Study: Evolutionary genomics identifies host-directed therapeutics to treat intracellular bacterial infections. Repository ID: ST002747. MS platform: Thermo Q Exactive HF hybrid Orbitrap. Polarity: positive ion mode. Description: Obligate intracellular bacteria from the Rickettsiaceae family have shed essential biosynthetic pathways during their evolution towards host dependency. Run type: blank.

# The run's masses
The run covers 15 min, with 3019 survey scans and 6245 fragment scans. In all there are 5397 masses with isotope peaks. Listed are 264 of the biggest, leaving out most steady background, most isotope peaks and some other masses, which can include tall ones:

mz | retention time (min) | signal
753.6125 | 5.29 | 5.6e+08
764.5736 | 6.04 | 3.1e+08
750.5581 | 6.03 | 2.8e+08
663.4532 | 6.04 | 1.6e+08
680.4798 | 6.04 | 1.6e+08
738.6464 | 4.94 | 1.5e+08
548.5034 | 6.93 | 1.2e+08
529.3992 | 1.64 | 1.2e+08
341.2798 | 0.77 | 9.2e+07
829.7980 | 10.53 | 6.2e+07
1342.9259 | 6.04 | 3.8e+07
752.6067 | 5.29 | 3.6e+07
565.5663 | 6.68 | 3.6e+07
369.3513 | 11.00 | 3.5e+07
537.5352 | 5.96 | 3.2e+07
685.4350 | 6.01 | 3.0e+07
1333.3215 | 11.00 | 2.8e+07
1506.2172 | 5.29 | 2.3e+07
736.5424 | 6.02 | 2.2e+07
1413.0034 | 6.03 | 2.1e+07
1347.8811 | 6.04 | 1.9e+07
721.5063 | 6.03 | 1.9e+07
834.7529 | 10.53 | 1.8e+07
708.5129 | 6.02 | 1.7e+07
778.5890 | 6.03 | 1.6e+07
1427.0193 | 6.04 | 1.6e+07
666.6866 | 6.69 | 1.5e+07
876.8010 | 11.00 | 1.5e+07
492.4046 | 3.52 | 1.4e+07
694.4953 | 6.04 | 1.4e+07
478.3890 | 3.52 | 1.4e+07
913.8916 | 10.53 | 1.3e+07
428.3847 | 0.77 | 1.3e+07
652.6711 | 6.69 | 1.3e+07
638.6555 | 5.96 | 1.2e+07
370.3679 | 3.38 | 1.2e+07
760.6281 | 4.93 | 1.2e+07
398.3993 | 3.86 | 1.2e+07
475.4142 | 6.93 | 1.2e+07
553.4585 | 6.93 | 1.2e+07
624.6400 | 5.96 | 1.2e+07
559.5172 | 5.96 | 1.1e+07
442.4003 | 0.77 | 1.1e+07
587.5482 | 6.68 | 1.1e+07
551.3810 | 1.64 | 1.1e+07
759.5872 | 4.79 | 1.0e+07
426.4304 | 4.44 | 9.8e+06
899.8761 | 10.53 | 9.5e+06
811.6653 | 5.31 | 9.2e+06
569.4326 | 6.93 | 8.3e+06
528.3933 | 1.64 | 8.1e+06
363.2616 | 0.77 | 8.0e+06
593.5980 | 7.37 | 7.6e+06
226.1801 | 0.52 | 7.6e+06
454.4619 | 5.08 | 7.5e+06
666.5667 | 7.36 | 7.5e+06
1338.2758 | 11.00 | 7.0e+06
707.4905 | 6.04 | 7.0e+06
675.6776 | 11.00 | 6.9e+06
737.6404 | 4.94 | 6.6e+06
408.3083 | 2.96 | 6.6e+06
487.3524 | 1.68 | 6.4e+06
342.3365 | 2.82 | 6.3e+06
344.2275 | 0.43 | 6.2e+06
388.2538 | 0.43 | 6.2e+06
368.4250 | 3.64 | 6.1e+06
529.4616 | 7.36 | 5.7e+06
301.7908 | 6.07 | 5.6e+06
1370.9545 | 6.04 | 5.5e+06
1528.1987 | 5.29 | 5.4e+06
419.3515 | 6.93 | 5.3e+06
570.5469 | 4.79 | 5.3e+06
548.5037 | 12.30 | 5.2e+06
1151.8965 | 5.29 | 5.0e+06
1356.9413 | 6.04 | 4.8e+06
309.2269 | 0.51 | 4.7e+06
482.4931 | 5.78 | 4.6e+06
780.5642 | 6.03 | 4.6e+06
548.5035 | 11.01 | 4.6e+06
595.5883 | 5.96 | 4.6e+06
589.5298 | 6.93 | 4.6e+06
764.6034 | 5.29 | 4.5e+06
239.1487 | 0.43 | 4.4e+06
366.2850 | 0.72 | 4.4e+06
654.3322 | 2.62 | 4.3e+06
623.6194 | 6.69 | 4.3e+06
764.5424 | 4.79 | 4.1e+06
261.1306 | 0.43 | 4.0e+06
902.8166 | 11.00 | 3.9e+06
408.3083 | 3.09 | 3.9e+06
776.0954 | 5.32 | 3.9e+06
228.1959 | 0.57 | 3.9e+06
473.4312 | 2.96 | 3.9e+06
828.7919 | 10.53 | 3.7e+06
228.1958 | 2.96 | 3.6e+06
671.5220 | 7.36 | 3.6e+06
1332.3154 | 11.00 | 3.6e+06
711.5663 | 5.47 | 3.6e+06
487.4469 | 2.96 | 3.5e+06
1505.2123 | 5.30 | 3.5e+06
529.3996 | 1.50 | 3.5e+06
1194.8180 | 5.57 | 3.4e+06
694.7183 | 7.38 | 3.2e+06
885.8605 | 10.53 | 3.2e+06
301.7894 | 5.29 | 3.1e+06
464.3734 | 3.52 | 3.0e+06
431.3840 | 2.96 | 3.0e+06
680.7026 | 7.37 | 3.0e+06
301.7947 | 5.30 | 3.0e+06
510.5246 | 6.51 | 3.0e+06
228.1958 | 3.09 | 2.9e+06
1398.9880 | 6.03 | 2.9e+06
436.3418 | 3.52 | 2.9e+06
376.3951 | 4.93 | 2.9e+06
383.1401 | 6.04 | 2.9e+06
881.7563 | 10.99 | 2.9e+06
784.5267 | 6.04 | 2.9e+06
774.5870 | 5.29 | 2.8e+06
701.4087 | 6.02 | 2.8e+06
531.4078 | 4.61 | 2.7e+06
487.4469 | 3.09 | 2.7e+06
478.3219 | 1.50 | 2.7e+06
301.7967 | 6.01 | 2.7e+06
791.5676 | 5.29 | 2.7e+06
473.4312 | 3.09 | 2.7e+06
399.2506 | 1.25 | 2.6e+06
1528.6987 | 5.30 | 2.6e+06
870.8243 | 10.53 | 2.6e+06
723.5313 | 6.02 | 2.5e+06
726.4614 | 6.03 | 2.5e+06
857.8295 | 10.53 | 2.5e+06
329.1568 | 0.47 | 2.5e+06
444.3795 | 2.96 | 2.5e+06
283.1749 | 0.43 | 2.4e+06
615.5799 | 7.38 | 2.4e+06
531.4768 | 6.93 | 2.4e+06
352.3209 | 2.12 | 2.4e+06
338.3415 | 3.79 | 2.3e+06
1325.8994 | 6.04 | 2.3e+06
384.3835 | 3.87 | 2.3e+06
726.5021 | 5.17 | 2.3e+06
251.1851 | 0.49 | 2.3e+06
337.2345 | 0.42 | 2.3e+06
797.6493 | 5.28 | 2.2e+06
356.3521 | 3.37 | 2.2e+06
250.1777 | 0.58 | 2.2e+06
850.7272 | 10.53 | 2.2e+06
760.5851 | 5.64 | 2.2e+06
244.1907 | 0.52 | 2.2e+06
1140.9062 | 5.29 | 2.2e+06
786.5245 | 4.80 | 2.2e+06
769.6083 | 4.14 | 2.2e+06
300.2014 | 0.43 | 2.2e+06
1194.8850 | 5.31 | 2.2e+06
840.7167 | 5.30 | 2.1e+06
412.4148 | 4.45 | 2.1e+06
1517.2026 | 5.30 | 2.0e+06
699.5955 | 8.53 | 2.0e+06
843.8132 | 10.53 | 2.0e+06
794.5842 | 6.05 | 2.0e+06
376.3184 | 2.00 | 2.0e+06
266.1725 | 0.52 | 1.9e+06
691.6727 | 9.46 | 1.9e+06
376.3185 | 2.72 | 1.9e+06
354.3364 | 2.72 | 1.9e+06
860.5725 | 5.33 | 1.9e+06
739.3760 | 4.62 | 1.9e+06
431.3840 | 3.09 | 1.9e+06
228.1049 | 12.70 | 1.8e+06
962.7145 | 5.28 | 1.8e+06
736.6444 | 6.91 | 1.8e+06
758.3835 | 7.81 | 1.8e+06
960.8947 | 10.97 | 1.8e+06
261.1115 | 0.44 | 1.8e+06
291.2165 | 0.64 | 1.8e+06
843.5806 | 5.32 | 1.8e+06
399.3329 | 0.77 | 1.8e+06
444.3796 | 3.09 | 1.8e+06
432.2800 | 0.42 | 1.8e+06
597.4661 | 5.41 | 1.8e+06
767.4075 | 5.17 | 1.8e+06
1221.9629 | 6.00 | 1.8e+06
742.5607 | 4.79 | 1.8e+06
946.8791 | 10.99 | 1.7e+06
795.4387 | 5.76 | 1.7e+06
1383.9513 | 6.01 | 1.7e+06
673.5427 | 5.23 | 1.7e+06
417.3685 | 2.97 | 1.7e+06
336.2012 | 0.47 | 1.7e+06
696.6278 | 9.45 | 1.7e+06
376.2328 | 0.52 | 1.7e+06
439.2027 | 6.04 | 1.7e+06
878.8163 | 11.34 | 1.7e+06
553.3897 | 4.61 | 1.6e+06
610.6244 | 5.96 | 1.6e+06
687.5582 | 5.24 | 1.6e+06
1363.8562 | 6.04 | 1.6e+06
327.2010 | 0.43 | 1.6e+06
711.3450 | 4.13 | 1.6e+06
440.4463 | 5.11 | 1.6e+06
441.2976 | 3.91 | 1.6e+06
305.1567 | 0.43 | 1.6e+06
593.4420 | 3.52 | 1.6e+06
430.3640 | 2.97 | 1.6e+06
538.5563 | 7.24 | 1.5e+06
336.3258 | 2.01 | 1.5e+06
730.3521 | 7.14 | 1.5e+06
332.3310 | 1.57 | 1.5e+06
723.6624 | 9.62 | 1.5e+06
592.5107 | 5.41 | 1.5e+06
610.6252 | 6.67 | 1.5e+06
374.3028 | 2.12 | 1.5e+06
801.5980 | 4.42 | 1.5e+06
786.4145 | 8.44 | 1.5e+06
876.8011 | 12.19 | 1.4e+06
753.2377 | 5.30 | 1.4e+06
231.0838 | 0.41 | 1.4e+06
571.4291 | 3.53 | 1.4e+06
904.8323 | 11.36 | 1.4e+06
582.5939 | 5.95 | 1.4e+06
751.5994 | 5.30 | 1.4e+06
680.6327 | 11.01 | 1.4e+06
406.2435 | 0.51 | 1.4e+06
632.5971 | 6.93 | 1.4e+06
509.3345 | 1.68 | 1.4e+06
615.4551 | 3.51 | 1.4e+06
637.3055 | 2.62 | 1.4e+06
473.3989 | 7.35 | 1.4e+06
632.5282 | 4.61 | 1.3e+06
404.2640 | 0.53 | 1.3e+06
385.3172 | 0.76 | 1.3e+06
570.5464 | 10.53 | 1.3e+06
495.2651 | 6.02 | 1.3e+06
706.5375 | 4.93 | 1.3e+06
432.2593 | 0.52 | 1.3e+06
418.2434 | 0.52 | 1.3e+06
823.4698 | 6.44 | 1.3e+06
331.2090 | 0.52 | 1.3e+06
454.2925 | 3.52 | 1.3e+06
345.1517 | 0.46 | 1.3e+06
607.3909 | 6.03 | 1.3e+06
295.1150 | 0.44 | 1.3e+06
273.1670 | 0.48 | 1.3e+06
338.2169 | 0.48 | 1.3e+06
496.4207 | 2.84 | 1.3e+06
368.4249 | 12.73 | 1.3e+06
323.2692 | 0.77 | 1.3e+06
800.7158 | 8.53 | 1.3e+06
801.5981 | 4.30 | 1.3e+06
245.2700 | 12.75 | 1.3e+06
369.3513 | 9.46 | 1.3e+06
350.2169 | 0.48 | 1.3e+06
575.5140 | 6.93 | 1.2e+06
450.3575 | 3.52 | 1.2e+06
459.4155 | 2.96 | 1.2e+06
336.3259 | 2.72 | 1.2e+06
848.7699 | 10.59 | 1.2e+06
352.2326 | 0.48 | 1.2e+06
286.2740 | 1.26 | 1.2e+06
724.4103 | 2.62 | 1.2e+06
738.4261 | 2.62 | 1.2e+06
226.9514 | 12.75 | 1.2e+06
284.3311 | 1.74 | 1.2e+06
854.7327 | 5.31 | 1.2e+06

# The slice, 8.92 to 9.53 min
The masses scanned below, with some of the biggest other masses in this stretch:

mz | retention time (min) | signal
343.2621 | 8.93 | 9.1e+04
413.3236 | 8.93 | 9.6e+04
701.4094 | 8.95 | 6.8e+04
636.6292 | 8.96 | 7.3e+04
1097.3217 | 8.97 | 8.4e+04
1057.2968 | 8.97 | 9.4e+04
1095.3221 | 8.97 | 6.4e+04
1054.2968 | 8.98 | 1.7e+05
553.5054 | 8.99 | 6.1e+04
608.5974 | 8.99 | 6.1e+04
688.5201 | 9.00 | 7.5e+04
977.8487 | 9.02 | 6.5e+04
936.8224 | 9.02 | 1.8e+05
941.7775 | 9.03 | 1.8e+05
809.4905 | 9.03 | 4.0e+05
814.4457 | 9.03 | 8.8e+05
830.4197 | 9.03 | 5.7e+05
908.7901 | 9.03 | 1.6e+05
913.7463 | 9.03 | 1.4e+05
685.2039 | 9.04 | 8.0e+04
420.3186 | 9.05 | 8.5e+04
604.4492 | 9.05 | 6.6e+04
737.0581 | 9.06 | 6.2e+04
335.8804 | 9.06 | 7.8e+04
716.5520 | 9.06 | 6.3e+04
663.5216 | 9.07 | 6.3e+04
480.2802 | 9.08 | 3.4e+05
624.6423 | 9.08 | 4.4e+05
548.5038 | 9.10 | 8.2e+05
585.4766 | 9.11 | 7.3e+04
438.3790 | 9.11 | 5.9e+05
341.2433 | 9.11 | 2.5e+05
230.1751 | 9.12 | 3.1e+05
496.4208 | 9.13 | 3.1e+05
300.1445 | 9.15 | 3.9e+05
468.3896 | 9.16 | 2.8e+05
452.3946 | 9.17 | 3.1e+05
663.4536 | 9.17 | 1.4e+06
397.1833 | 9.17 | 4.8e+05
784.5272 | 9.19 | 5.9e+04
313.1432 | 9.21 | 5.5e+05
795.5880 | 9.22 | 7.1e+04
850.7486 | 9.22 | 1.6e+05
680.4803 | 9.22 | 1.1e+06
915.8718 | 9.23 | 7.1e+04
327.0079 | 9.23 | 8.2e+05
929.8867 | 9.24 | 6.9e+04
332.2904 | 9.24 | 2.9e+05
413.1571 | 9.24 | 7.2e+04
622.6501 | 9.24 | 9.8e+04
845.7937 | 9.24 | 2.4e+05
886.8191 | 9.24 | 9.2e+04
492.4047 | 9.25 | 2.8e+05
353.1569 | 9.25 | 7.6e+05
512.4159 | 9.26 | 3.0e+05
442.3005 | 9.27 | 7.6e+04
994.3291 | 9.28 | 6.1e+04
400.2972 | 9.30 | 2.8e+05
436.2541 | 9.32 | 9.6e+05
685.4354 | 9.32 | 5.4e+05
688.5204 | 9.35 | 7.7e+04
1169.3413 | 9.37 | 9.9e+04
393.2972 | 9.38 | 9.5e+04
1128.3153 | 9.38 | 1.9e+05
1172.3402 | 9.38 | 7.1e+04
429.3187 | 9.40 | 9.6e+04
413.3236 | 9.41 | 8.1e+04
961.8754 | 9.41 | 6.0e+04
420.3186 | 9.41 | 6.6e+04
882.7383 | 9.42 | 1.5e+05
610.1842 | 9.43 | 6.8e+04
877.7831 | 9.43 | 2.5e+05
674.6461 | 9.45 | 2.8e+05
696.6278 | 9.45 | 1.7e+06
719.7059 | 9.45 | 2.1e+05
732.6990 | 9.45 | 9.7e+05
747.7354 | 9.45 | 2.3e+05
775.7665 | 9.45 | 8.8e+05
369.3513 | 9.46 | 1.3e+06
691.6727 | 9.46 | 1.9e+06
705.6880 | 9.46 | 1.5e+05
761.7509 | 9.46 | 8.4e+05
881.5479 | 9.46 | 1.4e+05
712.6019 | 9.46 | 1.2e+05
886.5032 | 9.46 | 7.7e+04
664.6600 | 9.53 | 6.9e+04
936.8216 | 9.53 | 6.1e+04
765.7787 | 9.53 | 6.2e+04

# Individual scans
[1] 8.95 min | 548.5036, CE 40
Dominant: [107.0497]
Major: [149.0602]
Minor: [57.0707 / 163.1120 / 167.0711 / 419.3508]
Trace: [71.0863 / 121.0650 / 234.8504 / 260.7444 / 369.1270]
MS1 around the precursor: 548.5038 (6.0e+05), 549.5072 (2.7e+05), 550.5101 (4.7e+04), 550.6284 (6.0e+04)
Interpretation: [M+NH4]+ of C35H62O3; probably Irganox 1076, CCCCCCCCCCCCCCCCCCOC(=O)CCc1cc(C(C)(C)C)c(O)c(C(C)(C)C)c1 or a near isomer. Confidence 0.78. Class: Fatty Acyls.
Fragment ions: 57.0707 C4H9+; 71.0863 C5H11+; 107.0497 C7H7O+; 121.0650 C8H9O+; 149.0602 C9H9O2+; 163.1120 C11H15O+; 167.0711 C9H11O3+

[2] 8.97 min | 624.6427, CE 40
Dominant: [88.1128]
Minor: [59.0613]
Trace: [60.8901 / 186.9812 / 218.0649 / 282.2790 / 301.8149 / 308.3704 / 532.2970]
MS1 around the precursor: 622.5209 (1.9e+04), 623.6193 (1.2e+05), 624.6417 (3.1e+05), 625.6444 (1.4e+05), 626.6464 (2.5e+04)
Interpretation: Low-mass fragments fit 88.1128 C5H14N+, 59.0613 C2H7N2+. Ranked ion formulas (unconfirmed): C44H82N+ 0.30. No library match.

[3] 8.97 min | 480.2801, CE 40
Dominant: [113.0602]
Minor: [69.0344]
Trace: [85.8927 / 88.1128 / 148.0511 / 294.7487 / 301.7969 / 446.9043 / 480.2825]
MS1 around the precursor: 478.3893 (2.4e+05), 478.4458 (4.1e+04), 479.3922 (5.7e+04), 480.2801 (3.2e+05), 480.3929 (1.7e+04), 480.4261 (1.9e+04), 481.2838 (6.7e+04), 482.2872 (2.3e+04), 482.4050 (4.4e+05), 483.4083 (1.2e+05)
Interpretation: [M+NH4]+ of C22H38O10; best candidate, uncertain: C=C(C)C(=O)OCCOCCOCCOCCOCCOCCOCCOC(=O)C(=C)C. Confidence 0.54. Class: Carboxylic acids and derivatives.
Candidates for C22H38O10 [M+NH4]+, with the chance of each: 54% C=C(C)C(=O)OCCOCCOCCOCCOCCOCCOCCOC(=O)C(=C)C; 46% not listed
Fragment ions: 69.0344 C4H5O+; 113.0602 C6H9O2+; 480.2825 precursor

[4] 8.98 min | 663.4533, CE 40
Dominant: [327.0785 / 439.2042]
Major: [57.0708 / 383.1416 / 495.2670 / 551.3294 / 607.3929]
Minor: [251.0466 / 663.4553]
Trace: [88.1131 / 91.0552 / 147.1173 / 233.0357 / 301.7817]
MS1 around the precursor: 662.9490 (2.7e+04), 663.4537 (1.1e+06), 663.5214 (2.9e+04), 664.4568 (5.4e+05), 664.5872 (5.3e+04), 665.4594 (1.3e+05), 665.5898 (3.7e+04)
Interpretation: Precursor loses C4H8 to 607.3929. Low-mass fragments fit 147.1173 C11H15+, 91.0552 C7H7+, 57.0708 C4H9+. No formula scored well. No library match.

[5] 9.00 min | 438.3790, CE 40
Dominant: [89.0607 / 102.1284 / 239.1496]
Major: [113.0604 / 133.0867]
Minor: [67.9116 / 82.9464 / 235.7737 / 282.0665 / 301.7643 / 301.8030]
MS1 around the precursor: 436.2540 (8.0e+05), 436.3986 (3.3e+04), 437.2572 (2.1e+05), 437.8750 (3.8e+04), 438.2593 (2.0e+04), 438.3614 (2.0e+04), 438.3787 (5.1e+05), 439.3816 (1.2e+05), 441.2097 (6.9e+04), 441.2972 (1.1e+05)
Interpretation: Ion formula probably C23H52NO6+. Confidence 0.75. Class: Organooxygen compounds.
Fragment ions: 113.0604 C6H9O2+; 239.1496 C10H23O6+

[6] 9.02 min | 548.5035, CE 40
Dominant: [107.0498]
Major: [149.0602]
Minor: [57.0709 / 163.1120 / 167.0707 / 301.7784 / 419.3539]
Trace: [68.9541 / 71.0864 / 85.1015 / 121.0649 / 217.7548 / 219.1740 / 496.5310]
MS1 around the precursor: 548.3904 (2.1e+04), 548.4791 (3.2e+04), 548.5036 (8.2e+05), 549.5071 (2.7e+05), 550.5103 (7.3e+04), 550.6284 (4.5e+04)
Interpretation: [M+NH4]+ of C35H62O3; probably Irganox 1076, CCCCCCCCCCCCCCCCCCOC(=O)CCc1cc(C(C)(C)C)c(O)c(C(C)(C)C)c1 or a near isomer. Confidence 0.78. Class: Fatty Acyls.
Fragment ions: 57.0709 C4H9+; 71.0864 C5H11+; 85.1015 C6H13+; 107.0498 C7H7O+; 121.0649 C8H9O+; 149.0602 C9H9O2+; 163.1120 C11H15O+; 167.0707 C9H11O3+; 419.3539 C27H47O3+

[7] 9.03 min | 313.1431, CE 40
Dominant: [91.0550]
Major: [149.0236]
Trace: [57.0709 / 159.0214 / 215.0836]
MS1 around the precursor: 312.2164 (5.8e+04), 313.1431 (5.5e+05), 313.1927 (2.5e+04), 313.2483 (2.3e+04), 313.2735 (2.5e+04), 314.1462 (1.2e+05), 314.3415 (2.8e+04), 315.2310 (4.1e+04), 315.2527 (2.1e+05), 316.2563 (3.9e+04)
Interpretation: [M+H]+ of C19H20O4; probably Benzyl butyl phthalate, CCCCOC(=O)c1ccccc1C(=O)OCc1ccccc1 or a near isomer. Confidence 0.82. Class: Benzene and substituted derivatives.
Fragment ions: 57.0709 C4H9+; 91.0550 C7H7+; 149.0236 C8H5O3+

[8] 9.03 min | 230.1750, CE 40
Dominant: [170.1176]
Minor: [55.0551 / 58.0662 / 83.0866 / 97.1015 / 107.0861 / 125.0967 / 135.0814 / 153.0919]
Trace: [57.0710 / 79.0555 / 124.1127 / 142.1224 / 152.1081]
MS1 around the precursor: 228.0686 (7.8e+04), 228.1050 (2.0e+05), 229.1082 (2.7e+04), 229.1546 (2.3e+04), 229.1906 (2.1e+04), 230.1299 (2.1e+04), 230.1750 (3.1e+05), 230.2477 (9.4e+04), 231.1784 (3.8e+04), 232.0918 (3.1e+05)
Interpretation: C12H24NO3+; most likely C12H23NO3 as [M+H]+. No structure assigned. Confidence 0.78.
Fragment ions: 55.0551 C4H7+; 57.0710 C4H9+; 58.0662 C3H8N+; 79.0555 C6H7+; 83.0866 C6H11+; 97.1015 C7H13+; 107.0861 C8H11+; 124.1127 C8H14N+; 125.0967 C8H13O+; 135.0814 C9H11O+; 152.1081 C9H14NO+; 153.0919 C9H13O2+; 170.1176 C9H16NO2+ (C3H8O lost)

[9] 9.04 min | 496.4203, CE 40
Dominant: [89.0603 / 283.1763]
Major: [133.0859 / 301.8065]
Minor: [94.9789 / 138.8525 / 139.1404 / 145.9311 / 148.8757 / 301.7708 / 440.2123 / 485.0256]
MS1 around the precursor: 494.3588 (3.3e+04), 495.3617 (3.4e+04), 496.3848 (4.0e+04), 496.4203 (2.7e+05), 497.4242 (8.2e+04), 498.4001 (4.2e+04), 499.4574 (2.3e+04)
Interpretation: C26H58NO7+; most likely C26H54O7 as [M+NH4]+. No structure assigned. A better scan would help confirm this. Confidence 0.90.
Candidates for C26H54O7 [M+NH4]+, with the chance of each: 34% 3,6,9,12,15,18-Hexaoxadotriacontan-1-ol, CCCCCCCCCCCCCCOCCOCCOCCOCCOCCOCCO; 66% not listed
Fragment ions: 283.1763 C12H27O7+

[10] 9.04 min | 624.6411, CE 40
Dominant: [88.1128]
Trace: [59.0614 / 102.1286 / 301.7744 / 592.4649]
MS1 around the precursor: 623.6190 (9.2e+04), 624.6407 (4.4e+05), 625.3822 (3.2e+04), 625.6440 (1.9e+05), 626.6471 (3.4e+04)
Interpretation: Low-mass fragments fit 88.1128 C5H14N+. Ranked ion formulas (unconfirmed): C39H82N3O2+ 0.16. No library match.

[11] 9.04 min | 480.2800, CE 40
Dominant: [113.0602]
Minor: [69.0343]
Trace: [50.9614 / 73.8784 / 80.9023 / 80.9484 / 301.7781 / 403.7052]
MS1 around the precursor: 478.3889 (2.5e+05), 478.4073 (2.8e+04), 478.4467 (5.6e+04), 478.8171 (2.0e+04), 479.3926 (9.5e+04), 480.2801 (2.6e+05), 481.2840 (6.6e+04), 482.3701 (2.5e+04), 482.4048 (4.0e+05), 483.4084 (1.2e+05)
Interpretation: Ranked ion formulas (unconfirmed): C22H42NO10+ 0.64. Assuming C22H42NO10+: assigned ions: 113.0602 C6H9O2+, 69.0343 C4H5O+. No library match.

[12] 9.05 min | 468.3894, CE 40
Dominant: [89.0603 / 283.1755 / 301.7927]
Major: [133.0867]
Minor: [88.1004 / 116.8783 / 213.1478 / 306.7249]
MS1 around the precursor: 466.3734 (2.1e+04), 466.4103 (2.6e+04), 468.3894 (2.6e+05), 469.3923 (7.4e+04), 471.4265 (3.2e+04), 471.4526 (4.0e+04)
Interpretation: C24H54NO7+; most likely C24H50O7 as [M+NH4]+. No structure assigned.

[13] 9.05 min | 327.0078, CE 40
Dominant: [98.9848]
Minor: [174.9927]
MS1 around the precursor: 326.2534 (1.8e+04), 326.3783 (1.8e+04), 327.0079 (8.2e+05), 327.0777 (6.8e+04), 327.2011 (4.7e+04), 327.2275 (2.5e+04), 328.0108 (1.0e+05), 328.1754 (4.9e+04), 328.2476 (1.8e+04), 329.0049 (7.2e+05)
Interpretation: Ion formula probably C9H19Cl3O4P+. Confidence 0.88. Class: Organic phosphoric acids and derivatives.

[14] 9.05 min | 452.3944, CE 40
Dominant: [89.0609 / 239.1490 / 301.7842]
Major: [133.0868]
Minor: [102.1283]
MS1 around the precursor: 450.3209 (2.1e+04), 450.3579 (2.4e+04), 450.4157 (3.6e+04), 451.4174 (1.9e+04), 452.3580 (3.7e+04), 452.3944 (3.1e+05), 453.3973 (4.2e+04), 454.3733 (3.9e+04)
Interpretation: Composition C24H54NO6+; not identified further.

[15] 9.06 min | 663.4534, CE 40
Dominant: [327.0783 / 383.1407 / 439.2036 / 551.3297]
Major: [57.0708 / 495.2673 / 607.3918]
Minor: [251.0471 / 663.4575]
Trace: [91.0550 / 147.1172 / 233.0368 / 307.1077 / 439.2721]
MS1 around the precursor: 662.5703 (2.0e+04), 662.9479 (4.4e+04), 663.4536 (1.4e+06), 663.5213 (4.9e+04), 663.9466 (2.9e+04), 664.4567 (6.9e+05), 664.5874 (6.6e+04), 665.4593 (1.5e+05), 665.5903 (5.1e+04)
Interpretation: Low-mass fragments fit 147.1172 C11H15+, 57.0708 C4H9+. No formula scored well. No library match.

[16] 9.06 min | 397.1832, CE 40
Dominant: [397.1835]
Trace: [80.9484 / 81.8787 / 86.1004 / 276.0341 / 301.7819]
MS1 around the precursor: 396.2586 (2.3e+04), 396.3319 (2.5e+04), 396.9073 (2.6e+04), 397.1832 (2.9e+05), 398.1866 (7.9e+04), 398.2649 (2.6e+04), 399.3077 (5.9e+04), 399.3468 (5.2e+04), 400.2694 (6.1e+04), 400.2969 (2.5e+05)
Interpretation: Composition C18H30NaO8+; not identified further. Another ion of the same compound would help confirm this.

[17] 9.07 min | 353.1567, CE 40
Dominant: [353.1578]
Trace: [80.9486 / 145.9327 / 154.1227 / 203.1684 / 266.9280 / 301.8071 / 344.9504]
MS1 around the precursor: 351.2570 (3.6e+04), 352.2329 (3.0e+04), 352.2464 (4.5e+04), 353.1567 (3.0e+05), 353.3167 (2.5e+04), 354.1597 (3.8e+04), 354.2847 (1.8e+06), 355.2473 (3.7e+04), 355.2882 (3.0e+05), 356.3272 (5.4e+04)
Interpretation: Composition C16H26NaO7+; not identified further. Another ion of the same compound would help confirm this.

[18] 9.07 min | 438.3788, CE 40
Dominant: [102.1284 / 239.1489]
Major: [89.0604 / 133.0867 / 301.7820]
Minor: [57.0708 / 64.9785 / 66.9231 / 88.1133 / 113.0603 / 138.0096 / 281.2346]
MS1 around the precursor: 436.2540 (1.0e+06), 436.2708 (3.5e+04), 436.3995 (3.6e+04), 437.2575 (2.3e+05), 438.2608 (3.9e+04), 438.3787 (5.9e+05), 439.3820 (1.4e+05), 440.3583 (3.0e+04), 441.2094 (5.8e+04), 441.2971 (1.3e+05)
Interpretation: Composition C23H52NO6+; not identified further. Confidence 0.96. Class: Organooxygen compounds.
Fragment ions: 57.0708 C4H9+; 113.0603 C6H9O2+

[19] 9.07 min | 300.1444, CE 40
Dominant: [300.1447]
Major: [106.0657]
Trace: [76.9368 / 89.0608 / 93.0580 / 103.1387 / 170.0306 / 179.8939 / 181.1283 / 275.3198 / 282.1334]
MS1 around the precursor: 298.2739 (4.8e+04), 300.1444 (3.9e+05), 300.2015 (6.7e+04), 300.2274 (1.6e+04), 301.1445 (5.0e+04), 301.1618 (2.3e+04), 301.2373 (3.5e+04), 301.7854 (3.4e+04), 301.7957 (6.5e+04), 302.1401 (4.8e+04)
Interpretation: Ranked ion formulas (unconfirmed): C14H22NO6+ 0.82. The first would be C14H21NO6 as [M+H]+. Assuming C14H22NO6+: assigned product ions: 106.0657 C7H8N+, 89.0608 C4H9O2+. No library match.

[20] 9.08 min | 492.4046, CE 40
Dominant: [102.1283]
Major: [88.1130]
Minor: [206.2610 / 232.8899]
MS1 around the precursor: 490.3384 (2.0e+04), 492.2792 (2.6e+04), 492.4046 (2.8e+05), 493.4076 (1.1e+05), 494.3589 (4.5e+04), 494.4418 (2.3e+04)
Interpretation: Ion formula probably C30H54NO4+. A better scan would help confirm this. Confidence 0.87.
Fragment ions: 88.1130 C5H14N+; 102.1283 C6H16N+

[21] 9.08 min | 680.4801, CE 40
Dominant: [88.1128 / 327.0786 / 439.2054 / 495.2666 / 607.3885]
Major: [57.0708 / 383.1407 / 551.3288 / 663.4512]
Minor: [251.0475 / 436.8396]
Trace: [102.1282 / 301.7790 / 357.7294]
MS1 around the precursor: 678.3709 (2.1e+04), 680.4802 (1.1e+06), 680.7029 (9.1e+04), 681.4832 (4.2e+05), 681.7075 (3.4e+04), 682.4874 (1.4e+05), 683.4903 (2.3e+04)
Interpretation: Ion formula probably C42H67NO4P+.

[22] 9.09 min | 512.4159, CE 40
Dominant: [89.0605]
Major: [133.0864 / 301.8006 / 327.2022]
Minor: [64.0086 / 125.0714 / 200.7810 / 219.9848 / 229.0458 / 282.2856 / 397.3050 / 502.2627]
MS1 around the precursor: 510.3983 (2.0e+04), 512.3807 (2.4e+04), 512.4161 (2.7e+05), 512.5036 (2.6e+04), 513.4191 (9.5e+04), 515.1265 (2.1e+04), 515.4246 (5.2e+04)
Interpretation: Ion formula probably C26H58NO8+. Confidence 0.66.
Candidates for C26H54O8 [M+NH4]+, with the chance of each: 34% Dodecylheptaglycol, CCCCCCCCCCCCOCCOCCOCCOCCOCCOCCOCCO; 4% CCCCCCOCCOCCOCCOCCOCCOCCOCCOCCCCCC; 62% not listed
Fragment ions: 89.0605 C4H9O2+; 133.0864 C6H13O3+; 327.2022 C14H31O8+

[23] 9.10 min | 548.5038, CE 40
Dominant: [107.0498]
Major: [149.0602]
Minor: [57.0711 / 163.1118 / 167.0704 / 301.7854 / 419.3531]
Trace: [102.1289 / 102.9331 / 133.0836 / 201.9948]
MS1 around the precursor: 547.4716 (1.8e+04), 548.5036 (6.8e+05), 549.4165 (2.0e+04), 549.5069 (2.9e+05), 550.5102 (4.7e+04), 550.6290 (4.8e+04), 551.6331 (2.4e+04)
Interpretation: [M+NH4]+ of C35H62O3; probably Irganox 1076, CCCCCCCCCCCCCCCCCCOC(=O)CCc1cc(C(C)(C)C)c(O)c(C(C)(C)C)c1 or a near isomer. Confidence 0.79. Class: Fatty Acyls.
Fragment ions: 57.0711 C4H9+; 107.0498 C7H7O+; 149.0602 C9H9O2+; 163.1118 C11H15O+; 167.0704 C9H11O3+; 419.3531 C27H47O3+

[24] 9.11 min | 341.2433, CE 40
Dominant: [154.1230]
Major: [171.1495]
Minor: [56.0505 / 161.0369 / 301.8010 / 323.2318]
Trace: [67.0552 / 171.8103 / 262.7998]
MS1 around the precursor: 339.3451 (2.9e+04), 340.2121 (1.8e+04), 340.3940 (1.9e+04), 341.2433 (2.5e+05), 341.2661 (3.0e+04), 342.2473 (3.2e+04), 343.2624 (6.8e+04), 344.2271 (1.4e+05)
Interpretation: Ion formula probably C18H33N2O4+. Confidence 0.79.
Fragment ions: 56.0505 C3H6N+; 67.0552 C5H7+; 154.1230 C9H16NO+; 171.1495 C9H19N2O+

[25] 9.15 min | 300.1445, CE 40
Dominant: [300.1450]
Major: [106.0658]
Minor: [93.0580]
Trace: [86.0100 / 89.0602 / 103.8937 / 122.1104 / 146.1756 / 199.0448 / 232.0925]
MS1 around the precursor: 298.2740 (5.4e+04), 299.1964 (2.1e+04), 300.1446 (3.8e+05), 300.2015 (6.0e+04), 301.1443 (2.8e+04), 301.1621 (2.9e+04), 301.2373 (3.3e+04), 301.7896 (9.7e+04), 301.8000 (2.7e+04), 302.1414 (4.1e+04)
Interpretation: Low-mass fragments fit 106.0658 C7H8N+, 89.0602 C4H9O2+. Ranked ion formulas (unconfirmed): C14H22NO6+ 0.44. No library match.

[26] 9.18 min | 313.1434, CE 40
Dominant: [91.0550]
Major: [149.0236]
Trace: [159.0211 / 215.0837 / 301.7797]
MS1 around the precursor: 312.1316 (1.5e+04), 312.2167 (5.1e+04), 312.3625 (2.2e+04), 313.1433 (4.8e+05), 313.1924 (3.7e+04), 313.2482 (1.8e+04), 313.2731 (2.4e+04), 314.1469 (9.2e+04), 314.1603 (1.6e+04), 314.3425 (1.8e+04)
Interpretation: [M+H]+ of C19H20O4; probably Benzyl butyl phthalate, CCCCOC(=O)c1ccccc1C(=O)OCc1ccccc1 or a near isomer. Confidence 0.82. Class: Benzene and substituted derivatives.
Fragment ions: 91.0550 C7H7+; 149.0236 C8H5O3+

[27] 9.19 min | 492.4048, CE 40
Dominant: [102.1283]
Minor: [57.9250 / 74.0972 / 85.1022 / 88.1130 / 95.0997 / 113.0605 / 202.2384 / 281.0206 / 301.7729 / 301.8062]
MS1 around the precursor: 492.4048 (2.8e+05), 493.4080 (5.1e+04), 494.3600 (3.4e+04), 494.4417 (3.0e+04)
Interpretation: Ion formula probably C30H54NO4+. Confidence 0.51.
Fragment ions: 74.0972 C4H12N+; 85.1022 C6H13+; 88.1130 C5H14N+; 102.1283 C6H16N+; 113.0605 C6H9O2+

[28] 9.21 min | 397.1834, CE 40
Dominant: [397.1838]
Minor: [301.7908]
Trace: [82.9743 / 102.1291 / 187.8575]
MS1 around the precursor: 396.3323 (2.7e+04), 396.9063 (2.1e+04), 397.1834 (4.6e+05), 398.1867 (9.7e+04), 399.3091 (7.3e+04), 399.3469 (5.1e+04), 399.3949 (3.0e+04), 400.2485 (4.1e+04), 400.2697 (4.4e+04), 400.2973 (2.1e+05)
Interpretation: Composition C18H30NaO8+; not identified further. Another ion of the same compound would help confirm this.

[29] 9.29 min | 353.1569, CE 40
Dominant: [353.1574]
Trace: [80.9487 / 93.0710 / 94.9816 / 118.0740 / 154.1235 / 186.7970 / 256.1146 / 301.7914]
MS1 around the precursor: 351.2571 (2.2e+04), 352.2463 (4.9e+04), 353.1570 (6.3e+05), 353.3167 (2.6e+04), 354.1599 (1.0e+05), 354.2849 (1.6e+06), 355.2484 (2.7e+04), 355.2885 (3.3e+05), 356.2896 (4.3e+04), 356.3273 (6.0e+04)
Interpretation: Composition C16H26NaO7+; not identified further. Another ion of the same compound would help confirm this.

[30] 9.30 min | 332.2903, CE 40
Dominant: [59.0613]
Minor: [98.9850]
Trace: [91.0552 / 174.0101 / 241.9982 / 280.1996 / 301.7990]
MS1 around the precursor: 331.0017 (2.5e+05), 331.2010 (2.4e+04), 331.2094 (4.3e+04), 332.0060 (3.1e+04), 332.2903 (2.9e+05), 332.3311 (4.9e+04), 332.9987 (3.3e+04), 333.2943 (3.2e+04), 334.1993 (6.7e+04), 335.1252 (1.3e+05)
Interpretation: Ranked ion formulas (unconfirmed): C17H38N3O3+ 0.56. The first would be C17H37N3O3 as [M+H]+. Assuming C17H38N3O3+: assigned ions: 91.0552 C7H7+, 59.0613 C2H7N2+. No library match.

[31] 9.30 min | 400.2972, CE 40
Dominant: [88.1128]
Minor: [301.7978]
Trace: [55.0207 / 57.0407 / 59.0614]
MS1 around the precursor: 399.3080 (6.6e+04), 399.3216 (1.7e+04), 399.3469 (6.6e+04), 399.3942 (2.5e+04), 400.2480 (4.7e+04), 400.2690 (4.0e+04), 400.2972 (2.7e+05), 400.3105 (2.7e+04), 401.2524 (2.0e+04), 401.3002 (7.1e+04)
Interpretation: Low-mass fragments fit 88.1128 C5H14N+. Ranked ion formulas (unconfirmed): C22H43NO3P+ 0.18. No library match.

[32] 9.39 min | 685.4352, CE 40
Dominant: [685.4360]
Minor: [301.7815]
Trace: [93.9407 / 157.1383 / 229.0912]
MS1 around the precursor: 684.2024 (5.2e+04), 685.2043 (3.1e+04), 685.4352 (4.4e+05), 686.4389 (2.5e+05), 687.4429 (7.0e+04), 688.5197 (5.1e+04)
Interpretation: Composition C42H63NaO4P+; not identified further. Another ion of the same compound would help confirm this.

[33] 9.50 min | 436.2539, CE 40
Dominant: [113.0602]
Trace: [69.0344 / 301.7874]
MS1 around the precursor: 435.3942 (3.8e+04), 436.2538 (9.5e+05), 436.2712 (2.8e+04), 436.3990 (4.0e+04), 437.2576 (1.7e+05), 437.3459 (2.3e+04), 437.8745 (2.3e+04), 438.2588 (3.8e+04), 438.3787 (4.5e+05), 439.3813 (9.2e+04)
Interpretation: C20H38NO9+; most likely C20H34O9 as [M+NH4]+. No structure assigned. Confidence 0.87. Class: Carboxylic acids and derivatives.
Candidates for C20H34O9 [M+NH4]+, with the chance of each: 57% C=C(C)C(=O)OCCOCCOCCOCCOCCOCCOC(=O)C(=C)C; 43% not listed
Fragment ions: 69.0344 C4H5O+; 113.0602 C6H9O2+

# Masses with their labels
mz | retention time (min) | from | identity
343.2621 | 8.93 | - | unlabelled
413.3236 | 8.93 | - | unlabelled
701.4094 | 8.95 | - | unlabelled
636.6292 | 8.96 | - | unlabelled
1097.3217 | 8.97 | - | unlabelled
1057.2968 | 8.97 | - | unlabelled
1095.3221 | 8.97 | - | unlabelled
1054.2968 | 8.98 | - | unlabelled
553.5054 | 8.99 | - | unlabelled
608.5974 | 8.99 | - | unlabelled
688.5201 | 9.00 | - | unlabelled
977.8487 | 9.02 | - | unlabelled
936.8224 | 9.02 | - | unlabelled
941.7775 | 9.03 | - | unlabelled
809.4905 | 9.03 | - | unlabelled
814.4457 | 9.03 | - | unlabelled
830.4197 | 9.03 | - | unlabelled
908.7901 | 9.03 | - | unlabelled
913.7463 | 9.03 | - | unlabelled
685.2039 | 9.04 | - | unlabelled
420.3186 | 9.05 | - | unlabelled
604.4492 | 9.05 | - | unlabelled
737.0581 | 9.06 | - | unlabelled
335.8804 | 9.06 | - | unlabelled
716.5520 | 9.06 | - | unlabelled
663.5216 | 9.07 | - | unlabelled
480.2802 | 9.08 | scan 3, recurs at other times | tentatively C=C(C)C(=O)OCCOCCOCCOCCOCCOCCOCCOC(=O)C(=C)C, C22H38O10 [M+NH4]+, usually a lab contaminant (perhaps background, or a peak's tail)
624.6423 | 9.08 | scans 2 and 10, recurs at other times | unlabelled (perhaps background, or a peak's tail)
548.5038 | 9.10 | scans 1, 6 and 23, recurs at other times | likely Irganox 1076 or an isomer, C35H62O3 [M+NH4]+, usually a lab contaminant (perhaps background, or a peak's tail)
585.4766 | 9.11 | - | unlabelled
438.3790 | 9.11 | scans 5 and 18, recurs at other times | tentatively C23H52NO6+ (perhaps background, or a peak's tail)
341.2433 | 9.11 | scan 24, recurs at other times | tentatively C18H33N2O4+ (perhaps background, or a peak's tail)
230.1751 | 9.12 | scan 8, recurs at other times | probably C12H23NO3 [M+H]+ (perhaps background, or a peak's tail)
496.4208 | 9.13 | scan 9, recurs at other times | probably C26H54O7 [M+NH4]+ (perhaps background, or a peak's tail)
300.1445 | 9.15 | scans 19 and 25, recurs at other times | unlabelled (perhaps background, or a peak's tail)
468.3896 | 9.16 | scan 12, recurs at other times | probably C24H50O7 [M+NH4]+ (perhaps background, or a peak's tail)
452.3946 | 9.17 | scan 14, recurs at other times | probably C24H54NO6+ (perhaps background, or a peak's tail)
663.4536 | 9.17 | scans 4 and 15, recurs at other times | unlabelled (perhaps background, or a peak's tail)
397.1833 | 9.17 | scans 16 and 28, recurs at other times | probably C18H30NaO8+ (perhaps background, or a peak's tail)
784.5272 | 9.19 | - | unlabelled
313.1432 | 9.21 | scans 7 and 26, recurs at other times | likely Benzyl butyl phthalate or an isomer, C19H20O4 [M+H]+, usually a lab contaminant (perhaps background, or a peak's tail)
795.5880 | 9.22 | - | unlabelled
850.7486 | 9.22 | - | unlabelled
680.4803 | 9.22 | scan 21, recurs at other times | tentatively C42H67NO4P+ (perhaps background, or a peak's tail)
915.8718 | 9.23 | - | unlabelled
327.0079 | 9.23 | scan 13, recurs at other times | tentatively C9H19Cl3O4P+ (perhaps background, or a peak's tail)
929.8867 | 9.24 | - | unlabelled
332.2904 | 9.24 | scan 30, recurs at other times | unlabelled (perhaps background, or a peak's tail)
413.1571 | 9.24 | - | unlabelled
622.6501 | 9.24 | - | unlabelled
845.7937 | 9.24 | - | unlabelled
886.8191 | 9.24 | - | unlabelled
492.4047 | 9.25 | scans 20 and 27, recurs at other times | tentatively C30H54NO4+ (perhaps background, or a peak's tail)
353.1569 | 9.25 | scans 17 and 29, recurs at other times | probably C16H26NaO7+ (perhaps background, or a peak's tail)
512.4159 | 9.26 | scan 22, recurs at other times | tentatively C26H58NO8+ (perhaps background, or a peak's tail)
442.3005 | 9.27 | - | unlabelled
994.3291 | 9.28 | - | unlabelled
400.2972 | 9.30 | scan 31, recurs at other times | unlabelled (perhaps background, or a peak's tail)
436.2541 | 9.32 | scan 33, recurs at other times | probably C20H34O9 [M+NH4]+ (perhaps background, or a peak's tail)
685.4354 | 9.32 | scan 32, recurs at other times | probably C42H63NaO4P+ (perhaps background, or a peak's tail)
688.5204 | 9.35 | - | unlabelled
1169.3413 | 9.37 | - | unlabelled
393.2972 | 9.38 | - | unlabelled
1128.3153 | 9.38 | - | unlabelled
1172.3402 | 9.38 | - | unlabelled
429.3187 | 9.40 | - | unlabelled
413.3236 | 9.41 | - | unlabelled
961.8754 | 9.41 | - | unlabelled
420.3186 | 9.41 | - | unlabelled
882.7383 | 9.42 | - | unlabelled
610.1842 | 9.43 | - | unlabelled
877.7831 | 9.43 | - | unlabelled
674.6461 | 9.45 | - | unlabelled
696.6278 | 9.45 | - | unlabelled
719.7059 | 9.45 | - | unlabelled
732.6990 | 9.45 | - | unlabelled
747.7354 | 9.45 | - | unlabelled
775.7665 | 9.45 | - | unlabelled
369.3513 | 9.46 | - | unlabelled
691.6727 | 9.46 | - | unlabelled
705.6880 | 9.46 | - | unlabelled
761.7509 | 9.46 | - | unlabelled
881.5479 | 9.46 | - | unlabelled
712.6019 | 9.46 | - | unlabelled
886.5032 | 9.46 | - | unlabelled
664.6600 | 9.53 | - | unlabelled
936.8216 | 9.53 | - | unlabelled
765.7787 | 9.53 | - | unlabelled